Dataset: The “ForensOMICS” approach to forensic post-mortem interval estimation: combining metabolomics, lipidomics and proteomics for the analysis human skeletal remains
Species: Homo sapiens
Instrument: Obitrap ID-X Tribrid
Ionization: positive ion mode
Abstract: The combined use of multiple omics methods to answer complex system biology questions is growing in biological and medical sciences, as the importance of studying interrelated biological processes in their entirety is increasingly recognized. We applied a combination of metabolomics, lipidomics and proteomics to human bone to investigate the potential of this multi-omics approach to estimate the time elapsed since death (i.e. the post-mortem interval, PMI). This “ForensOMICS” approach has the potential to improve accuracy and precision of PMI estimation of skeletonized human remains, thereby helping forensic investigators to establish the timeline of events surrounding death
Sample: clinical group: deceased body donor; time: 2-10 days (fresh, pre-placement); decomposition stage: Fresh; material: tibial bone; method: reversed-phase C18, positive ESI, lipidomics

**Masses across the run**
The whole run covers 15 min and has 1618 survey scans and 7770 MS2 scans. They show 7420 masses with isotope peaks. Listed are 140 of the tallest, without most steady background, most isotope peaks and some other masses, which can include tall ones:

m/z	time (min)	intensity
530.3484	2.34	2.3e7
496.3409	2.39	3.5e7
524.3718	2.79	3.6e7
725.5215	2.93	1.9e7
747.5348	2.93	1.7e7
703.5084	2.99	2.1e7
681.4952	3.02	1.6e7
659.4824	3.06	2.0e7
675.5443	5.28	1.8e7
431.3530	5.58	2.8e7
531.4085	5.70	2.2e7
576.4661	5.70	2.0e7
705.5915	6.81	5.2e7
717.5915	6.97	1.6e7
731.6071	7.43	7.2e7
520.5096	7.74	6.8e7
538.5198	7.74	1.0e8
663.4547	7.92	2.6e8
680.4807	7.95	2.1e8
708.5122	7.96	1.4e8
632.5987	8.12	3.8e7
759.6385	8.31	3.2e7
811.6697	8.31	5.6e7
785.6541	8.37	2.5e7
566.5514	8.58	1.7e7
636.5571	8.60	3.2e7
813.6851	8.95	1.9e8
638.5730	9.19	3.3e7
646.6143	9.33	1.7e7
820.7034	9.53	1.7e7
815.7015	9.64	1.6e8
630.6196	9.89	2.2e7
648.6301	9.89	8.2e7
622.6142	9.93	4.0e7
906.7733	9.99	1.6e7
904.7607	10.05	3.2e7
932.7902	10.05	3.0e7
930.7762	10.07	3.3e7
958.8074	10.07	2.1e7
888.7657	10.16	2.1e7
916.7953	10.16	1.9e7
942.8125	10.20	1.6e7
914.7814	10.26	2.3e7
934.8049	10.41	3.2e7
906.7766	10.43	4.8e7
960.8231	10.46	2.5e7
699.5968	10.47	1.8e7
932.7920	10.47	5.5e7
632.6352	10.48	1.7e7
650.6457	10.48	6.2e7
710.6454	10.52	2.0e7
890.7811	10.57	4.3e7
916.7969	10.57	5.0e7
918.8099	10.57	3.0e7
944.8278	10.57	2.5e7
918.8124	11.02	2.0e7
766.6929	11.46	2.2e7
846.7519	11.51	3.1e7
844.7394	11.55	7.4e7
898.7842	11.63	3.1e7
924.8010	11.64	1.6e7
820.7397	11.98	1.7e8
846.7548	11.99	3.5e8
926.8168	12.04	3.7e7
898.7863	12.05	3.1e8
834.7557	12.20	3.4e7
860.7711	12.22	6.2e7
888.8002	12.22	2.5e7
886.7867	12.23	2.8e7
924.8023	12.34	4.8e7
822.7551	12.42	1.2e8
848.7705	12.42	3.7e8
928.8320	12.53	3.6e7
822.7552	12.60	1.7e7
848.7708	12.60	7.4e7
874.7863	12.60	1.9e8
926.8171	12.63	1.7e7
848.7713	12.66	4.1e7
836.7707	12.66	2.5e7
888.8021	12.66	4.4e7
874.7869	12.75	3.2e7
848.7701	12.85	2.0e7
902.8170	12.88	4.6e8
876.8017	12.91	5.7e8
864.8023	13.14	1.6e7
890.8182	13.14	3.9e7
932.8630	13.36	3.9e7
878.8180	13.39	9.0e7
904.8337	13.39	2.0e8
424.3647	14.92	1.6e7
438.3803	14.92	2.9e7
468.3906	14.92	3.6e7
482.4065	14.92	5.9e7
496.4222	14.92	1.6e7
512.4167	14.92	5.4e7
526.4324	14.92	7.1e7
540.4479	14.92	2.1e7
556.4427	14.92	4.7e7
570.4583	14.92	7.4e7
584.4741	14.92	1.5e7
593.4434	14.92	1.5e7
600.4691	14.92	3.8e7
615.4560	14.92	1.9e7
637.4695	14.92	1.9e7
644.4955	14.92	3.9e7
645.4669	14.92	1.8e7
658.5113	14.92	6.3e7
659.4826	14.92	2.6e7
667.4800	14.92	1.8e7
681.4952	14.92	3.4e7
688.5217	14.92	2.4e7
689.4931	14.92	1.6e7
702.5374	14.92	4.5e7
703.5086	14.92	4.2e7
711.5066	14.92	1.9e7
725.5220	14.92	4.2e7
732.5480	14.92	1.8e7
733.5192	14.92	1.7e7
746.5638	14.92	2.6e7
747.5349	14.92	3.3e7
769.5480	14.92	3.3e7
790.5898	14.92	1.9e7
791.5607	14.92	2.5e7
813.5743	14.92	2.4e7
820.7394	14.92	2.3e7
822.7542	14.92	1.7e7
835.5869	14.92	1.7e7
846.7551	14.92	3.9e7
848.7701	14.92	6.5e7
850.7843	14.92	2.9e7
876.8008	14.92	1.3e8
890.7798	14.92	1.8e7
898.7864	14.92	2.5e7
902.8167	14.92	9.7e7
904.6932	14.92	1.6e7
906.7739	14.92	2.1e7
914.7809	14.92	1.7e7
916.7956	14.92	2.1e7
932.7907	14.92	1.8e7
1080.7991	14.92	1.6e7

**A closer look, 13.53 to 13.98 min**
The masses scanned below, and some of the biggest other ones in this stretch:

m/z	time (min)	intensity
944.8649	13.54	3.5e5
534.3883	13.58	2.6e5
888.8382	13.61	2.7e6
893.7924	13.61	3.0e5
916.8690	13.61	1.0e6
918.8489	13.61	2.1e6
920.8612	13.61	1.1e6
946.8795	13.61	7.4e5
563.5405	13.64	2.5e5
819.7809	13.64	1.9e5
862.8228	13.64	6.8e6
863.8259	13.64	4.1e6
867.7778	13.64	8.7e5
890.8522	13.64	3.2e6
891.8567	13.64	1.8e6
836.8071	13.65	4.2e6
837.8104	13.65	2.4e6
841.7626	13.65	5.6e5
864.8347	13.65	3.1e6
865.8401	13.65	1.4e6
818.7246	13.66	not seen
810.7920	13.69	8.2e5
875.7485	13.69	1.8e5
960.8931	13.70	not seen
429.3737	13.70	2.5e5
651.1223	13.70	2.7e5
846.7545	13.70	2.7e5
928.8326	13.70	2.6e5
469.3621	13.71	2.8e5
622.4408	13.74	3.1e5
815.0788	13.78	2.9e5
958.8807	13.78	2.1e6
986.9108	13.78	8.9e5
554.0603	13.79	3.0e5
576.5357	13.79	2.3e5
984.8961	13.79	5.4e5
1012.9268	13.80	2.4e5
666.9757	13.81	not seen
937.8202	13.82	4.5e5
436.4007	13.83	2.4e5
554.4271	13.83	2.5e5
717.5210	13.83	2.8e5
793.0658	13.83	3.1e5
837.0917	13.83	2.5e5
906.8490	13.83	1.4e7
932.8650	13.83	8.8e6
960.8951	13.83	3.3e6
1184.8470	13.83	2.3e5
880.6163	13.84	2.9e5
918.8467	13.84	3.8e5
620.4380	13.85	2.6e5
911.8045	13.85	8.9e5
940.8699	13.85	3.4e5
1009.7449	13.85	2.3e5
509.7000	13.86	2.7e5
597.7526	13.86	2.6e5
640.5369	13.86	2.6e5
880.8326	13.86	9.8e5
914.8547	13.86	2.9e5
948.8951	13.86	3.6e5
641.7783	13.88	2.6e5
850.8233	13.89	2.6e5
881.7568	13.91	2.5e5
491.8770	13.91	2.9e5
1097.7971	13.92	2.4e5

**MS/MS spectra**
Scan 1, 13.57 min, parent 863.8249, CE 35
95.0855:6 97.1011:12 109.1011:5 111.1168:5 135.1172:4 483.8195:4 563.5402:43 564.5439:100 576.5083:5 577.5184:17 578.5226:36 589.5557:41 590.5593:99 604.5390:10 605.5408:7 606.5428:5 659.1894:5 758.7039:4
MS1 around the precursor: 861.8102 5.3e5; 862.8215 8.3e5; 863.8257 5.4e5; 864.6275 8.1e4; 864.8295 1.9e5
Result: Ion formula C55H108NO5+; adduct and structure open. The selected precursor is its M+1 isotope peak.

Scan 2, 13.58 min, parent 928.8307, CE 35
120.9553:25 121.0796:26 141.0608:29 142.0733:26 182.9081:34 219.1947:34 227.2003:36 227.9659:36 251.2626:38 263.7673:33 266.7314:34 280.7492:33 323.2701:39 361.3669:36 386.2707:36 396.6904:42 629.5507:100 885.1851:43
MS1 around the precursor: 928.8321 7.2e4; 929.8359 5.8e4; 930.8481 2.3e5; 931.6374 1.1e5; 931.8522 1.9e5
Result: Ion formula C59H110NO6+; adduct and structure open. A better scan would help confirm this. Much of the strong signal is not assigned to this ion.

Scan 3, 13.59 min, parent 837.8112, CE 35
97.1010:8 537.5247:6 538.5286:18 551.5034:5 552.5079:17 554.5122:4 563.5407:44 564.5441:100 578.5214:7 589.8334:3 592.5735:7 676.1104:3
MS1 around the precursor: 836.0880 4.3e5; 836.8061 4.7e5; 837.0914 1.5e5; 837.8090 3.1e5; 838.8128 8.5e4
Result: Tentative composition C53H106NO5+. The selected precursor is its M+1 isotope peak.

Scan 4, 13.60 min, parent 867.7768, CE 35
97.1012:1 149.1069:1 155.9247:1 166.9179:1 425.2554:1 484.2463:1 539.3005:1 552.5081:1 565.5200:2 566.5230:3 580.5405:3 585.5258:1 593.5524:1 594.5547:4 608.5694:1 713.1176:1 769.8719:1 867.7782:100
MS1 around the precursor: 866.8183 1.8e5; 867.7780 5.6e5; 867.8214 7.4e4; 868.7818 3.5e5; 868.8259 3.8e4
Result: Tentative composition C55H104NaO5+. This ion alone may not settle the call.

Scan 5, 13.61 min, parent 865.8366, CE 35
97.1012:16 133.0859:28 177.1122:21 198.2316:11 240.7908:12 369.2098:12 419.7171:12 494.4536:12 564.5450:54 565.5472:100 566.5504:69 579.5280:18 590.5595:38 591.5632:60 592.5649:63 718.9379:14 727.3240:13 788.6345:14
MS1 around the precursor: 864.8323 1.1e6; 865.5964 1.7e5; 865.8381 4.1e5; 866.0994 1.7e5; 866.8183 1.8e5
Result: By mass alone: 97.1012 C7H13+.

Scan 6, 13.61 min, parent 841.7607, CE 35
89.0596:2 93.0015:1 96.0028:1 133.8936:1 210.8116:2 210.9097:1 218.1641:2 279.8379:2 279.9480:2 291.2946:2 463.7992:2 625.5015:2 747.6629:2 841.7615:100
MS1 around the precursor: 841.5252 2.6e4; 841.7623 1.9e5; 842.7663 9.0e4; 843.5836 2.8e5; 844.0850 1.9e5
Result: Tentative composition C53H102NaO5+. This ion alone may not settle the call.

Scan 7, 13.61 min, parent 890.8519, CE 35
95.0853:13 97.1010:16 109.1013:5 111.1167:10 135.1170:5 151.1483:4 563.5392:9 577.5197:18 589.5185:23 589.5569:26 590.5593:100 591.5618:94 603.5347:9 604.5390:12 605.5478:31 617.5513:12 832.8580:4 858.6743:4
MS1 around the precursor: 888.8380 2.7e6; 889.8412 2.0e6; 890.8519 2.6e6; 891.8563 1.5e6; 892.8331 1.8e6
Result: Ion formula C57H112NO5+; adduct and structure open. A better scan would help confirm this.

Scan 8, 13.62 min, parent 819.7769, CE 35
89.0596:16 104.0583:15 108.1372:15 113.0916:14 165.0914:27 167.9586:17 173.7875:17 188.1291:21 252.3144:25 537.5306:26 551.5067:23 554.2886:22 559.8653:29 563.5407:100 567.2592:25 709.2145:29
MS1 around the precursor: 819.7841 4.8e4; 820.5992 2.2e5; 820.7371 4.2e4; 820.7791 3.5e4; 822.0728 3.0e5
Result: Elutes with scan 6, and together they fit one molecule, C53H102O5, as [M+Na]+ there and [M+H]+ here. So this ion is probably C53H103O5+.

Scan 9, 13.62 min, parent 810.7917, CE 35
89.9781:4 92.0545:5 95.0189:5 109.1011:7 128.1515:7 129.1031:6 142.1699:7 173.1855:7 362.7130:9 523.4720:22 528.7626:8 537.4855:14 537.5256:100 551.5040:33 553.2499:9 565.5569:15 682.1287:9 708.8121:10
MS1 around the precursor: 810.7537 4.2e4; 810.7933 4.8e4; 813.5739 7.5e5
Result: Tentative composition C51H104NO5+.
Peak assignments:
- 109.1011 = C8H13+
- 537.5256 = C35H69O3+
- 565.5569 = C37H73O3+

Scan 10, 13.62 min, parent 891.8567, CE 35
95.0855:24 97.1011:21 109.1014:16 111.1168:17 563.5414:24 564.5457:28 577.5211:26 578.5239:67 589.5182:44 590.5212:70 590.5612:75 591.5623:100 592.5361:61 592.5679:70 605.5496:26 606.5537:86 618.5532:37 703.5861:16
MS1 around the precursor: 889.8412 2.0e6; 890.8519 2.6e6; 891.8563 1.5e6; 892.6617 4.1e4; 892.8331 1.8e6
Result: Ion formula C57H112NO5+; adduct and structure open. The selected precursor is its M+1 isotope peak.

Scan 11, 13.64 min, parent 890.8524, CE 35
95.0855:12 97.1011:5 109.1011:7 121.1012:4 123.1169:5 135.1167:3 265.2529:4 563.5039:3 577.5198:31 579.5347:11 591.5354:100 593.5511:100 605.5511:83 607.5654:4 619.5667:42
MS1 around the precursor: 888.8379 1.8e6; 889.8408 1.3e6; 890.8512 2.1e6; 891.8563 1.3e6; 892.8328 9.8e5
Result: Tentative composition C57H112NO5+.
Peak assignments:
- 95.0855 = C7H11+
- 97.1011 = C7H13+
- 109.1011 = C8H13+
- 121.1012 = C9H13+
- 123.1169 = C9H15+
- 265.2529 = C18H33O+
- 577.5198 = C37H69O4+
- 579.5347 = C37H71O4+
- 591.5354 = C38H71O4+
- 593.5511 = C38H73O4+
- 605.5511 = C39H73O4+
- 607.5654 = C39H75O4+
- 619.5667 = C40H75O4+

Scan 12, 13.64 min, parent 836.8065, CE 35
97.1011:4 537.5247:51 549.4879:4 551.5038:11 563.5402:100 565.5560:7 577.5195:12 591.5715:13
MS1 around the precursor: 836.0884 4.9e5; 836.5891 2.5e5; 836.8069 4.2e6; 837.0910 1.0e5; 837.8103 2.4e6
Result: Comes out with scan 6, and together they fit one molecule, C53H102O5, as [M+Na]+ there and [M+NH4]+ here. The ion is then C53H106NO5+.
Peak assignments:
- 97.1011 = C7H13+
- 537.5247 = C35H69O3+
- 551.5038 = C35H67O4+
- 563.5402 = C37H71O3+
- 565.5560 = C37H73O3+
- 591.5715 = C39H75O3+

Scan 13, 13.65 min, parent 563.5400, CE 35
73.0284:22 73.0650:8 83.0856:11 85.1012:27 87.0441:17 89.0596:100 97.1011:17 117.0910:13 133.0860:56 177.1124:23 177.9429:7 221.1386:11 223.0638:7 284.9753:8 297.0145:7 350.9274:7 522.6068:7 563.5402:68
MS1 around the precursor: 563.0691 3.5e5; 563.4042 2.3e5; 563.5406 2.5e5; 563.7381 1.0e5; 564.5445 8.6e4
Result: By mass alone: 117.0910 C6H13O2+, 97.1011 C7H13+, 89.0596 C4H9O2+, 87.0441 C4H7O2+, 85.1012 C6H13+, 83.0856 C6H11+, 73.0650 C4H9O+, 73.0284 C3H5O2+. Often a marker: 89.0596 (polyethylene glycol unit); isomers are possible. The spectrum may be mixed.

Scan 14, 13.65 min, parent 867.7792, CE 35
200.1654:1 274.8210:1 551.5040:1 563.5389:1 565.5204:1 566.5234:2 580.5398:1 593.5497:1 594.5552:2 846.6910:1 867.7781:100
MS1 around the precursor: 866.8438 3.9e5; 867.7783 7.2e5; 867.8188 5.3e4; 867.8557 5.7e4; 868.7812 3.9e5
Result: Ion formula C55H104NaO5+; adduct and structure open. This ion alone may not settle the call.

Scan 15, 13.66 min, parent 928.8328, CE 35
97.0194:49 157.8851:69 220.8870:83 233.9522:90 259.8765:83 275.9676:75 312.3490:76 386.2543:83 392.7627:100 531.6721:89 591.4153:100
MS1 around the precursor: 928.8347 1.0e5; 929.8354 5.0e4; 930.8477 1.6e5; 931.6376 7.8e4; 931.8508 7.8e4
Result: Tentative composition C59H110NO6+. Much of the strong signal is not assigned to this ion.

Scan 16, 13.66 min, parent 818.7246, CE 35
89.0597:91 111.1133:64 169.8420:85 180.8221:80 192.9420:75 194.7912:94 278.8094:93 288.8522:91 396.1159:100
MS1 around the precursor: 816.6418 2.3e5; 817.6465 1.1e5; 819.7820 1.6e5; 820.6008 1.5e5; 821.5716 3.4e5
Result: Tentative composition C51H96NO6+. Much of the strong signal is not assigned to this ion.

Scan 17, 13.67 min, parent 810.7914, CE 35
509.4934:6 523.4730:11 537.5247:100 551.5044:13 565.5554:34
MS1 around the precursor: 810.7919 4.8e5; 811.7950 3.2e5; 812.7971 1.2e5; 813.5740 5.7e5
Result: Tentative composition C51H104NO5+.
Peak assignments:
- 509.4934 = C33H65O3+
- 537.5247 = C35H69O3+
- 565.5554 = C37H73O3+

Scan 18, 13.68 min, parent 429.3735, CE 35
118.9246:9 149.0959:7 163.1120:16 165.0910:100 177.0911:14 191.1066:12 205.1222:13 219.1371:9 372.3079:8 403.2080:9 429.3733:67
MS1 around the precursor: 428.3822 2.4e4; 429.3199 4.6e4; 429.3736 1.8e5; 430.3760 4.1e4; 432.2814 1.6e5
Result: Ion formula C29H49O2+; adduct and structure open.
Peak assignments:
- 149.0959 = C10H13O+
- 163.1120 = C11H15O+
- 165.0910 = C10H13O2+
- 177.0911 = C11H13O2+
- 191.1066 = C12H15O2+
- 205.1222 = C13H17O2+
- 219.1371 = C14H19O2+
- 429.3733 = precursor

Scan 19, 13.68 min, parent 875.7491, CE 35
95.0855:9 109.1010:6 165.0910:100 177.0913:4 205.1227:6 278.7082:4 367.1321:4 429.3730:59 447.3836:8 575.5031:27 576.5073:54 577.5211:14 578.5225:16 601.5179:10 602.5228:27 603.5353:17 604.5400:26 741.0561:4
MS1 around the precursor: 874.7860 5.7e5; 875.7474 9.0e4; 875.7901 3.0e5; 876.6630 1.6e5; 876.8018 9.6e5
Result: By mass alone: 109.1010 C8H13+, 95.0855 C7H11+. The spectrum may be mixed.

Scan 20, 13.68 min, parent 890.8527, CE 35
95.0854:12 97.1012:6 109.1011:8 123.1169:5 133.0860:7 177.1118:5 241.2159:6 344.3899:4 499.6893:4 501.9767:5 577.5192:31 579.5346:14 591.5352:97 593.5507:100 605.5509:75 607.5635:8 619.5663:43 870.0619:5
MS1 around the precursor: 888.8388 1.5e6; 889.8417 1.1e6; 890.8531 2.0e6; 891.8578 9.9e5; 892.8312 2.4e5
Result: Tentative composition C57H112NO5+.
Peak assignments:
- 95.0854 = C7H11+
- 97.1012 = C7H13+
- 109.1011 = C8H13+
- 123.1169 = C9H15+
- 241.2159 = C15H29O2+
- 577.5192 = C37H69O4+
- 579.5346 = C37H71O4+
- 591.5352 = C38H71O4+
- 593.5507 = C38H73O4+
- 605.5509 = C39H73O4+
- 607.5635 = C39H75O4+
- 619.5663 = C40H75O4+

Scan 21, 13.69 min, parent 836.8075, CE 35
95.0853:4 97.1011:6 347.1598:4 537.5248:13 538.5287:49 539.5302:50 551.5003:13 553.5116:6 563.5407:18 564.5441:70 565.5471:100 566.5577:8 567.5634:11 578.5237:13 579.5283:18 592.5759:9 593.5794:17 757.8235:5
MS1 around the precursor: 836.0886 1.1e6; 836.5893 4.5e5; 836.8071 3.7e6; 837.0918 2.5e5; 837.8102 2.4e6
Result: Appears at about the same time as scan 6, and together they fit one molecule, C53H102O5, as [M+Na]+ there and [M+NH4]+ here. That would make the ion C53H106NO5+.

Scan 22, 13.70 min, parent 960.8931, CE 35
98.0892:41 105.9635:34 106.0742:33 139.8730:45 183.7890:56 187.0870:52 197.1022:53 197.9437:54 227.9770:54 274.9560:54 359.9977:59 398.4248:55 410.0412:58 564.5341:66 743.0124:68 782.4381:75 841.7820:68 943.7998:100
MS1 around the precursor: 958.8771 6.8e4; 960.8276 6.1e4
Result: Tentative composition C61H118NO6+. A better scan would help confirm this. Much of the strong signal is not assigned to this ion.

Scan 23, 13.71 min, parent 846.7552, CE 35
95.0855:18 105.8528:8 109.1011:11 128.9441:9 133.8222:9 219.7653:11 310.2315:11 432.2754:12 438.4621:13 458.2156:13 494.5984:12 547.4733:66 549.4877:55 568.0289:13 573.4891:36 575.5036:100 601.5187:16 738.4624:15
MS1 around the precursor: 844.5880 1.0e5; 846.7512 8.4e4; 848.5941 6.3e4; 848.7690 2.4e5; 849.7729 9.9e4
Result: Ion C53H100NO6+, likely [M+NH4]+ of C53H96O6; structure open. Likely class: Glycerolipids.
Peak assignments:
- 95.0855 = C7H11+
- 109.1011 = C8H13+
- 547.4733 = C35H63O4+
- 549.4877 = C35H65O4+
- 573.4891 = C37H65O4+
- 575.5036 = C37H67O4+
- 601.5187 = C39H69O4+

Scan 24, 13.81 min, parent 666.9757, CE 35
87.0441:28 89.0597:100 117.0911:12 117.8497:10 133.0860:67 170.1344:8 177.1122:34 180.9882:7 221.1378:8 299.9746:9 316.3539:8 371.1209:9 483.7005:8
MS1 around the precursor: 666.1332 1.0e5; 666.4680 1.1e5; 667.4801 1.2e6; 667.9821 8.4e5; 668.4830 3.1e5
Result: By mass alone: 117.0911 C6H13O2+, 89.0597 C4H9O2+, 87.0441 C4H7O2+. Often a marker: 89.0597 (polyethylene glycol unit); isomers are possible.

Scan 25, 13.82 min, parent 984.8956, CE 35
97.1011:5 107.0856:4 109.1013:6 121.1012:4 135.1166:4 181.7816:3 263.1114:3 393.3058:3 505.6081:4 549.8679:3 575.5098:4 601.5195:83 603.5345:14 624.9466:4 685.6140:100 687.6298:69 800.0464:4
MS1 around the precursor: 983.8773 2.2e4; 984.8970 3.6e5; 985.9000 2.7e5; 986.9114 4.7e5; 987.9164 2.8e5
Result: Ion C63H118NO6+, likely [M+NH4]+ of C63H114O6; structure open. Likely class: Glycerolipids.
Peak assignments:
- 97.1011 = C7H13+
- 109.1013 = C8H13+
- 121.1012 = C9H13+
- 601.5195 = C39H69O4+
- 603.5345 = C39H71O4+
- 685.6140 = C45H81O4+
- 687.6298 = C45H83O4+

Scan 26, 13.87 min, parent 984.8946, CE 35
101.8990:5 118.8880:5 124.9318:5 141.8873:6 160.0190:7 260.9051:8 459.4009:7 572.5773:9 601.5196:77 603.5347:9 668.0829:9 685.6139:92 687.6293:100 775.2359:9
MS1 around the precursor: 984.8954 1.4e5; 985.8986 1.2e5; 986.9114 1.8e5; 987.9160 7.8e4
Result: Level 3: TG 60:4 | C63H114O6 | [M+NH4]+. Only the total of carbons and double bonds is known.
Peak assignments:
- 572.5773 = C39H74NO+
- 601.5196 = C39H69O4+
- 603.5347 = C39H71O4+
- 685.6139 = C45H81O4+
- 687.6293 = C45H83O4+

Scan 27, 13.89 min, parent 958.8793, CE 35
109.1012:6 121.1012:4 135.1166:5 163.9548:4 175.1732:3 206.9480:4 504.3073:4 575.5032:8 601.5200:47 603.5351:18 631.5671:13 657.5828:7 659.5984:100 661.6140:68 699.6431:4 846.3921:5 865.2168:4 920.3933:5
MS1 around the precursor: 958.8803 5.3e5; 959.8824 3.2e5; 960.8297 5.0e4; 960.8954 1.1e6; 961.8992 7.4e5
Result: Level 3: TG 58:3 | C61H112O6 | [M+NH4]+. Only the total of carbons and double bonds is known.
Peak assignments:
- 109.1012 = C8H13+
- 121.1012 = C9H13+
- 135.1166 = C10H15+
- 575.5032 = C37H67O4+
- 601.5200 = C39H69O4+
- 603.5351 = C39H71O4+
- 631.5671 = C41H75O4+
- 657.5828 = C43H77O4+
- 659.5984 = C43H79O4+
- 661.6140 = C43H81O4+

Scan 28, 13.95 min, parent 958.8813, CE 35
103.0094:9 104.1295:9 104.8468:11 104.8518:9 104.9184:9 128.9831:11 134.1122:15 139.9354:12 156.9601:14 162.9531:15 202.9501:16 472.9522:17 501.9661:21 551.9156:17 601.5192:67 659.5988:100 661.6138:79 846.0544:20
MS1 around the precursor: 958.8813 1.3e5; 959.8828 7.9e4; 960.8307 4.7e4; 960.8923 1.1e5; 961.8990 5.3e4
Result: [M+NH4]+ of TG 58:3, C61H112O6 (rule-based lipid annotation).
Peak assignments:
- 601.5192 = C39H69O4+
- 659.5988 = C43H79O4+
- 661.6138 = C43H81O4+

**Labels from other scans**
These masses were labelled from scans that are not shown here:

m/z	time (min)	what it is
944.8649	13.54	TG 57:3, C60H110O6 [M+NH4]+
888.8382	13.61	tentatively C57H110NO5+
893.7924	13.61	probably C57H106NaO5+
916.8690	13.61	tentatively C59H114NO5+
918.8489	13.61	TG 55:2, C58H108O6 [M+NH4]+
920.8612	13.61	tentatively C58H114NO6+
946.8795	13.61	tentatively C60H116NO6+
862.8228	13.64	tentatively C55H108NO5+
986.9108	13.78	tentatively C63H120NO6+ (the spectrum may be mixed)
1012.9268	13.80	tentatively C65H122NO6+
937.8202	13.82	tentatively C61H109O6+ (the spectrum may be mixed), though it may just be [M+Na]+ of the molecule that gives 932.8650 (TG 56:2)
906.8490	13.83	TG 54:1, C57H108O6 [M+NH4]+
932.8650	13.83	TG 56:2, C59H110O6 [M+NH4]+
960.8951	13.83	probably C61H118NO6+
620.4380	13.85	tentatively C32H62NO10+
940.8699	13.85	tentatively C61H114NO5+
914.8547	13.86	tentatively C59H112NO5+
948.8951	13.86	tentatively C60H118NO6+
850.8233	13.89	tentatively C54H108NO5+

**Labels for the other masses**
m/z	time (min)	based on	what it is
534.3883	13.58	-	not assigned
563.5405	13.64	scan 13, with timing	probably an in-source fragment of the molecule that gives 836.8071 (tentatively C53H106NO5+)
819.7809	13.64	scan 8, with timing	probably [M+H]+ of the molecule that gives 841.7626 (tentatively C53H102O5)
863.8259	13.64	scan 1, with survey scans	probably an isotope peak of 862.8228
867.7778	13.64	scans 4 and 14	tentatively C55H104NaO5+
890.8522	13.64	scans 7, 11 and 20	probably C57H112NO5+
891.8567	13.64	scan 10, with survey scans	probably an isotope peak of 890.8522
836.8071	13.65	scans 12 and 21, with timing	probably [M+NH4]+ of the molecule that gives 841.7626 (tentatively C53H102O5)
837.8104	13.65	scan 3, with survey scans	probably an isotope peak of 836.8071
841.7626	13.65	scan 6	tentatively C53H102NaO5+, which with 819.7809 and 836.8071 fits [M+Na]+ of C53H102O5
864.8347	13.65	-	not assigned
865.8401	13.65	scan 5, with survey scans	probably an isotope peak of 864.8347
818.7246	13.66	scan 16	tentatively C51H96NO6+ (the spectrum may be mixed) (not in the survey scan, so doubtful)
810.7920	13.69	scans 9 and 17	tentatively C51H104NO5+
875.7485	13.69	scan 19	not assigned
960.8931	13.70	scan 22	tentatively C61H118NO6+ (the spectrum may be mixed) (not in the survey scan, so doubtful)
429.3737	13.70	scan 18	C29H49O2+
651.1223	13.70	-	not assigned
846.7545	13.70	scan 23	probably C53H96O6 [M+NH4]+
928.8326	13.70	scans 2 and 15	probably C59H110NO6+ (the spectrum may be mixed)
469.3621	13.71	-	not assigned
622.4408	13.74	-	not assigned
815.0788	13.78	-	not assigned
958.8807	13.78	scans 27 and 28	TG 58:3, C61H112O6 [M+NH4]+
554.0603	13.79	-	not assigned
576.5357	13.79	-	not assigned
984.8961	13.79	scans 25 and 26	TG 60:4, C63H114O6 [M+NH4]+
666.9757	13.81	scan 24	not assigned
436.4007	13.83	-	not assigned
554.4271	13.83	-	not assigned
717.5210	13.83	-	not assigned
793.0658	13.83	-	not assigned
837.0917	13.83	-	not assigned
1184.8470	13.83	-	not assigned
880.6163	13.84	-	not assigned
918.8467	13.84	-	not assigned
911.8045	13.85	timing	probably [M+Na]+ of the molecule that gives 906.8490 (TG 54:1)
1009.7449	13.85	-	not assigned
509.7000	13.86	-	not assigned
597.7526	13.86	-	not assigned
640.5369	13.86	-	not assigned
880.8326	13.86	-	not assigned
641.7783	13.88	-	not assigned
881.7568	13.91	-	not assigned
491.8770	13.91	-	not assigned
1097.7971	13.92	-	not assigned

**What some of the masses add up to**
- At 13.65 min, 3 masses probably come from one molecule, C53H102O5: 841.7626 [M+Na]+, 819.7809 [M+H]+ and 836.8071 [M+NH4]+.
- At 13.83 min, 2 masses probably come from one molecule, TG 54:1 (C57H108O6): 906.8490 [M+NH4]+ and 911.8045 [M+Na]+.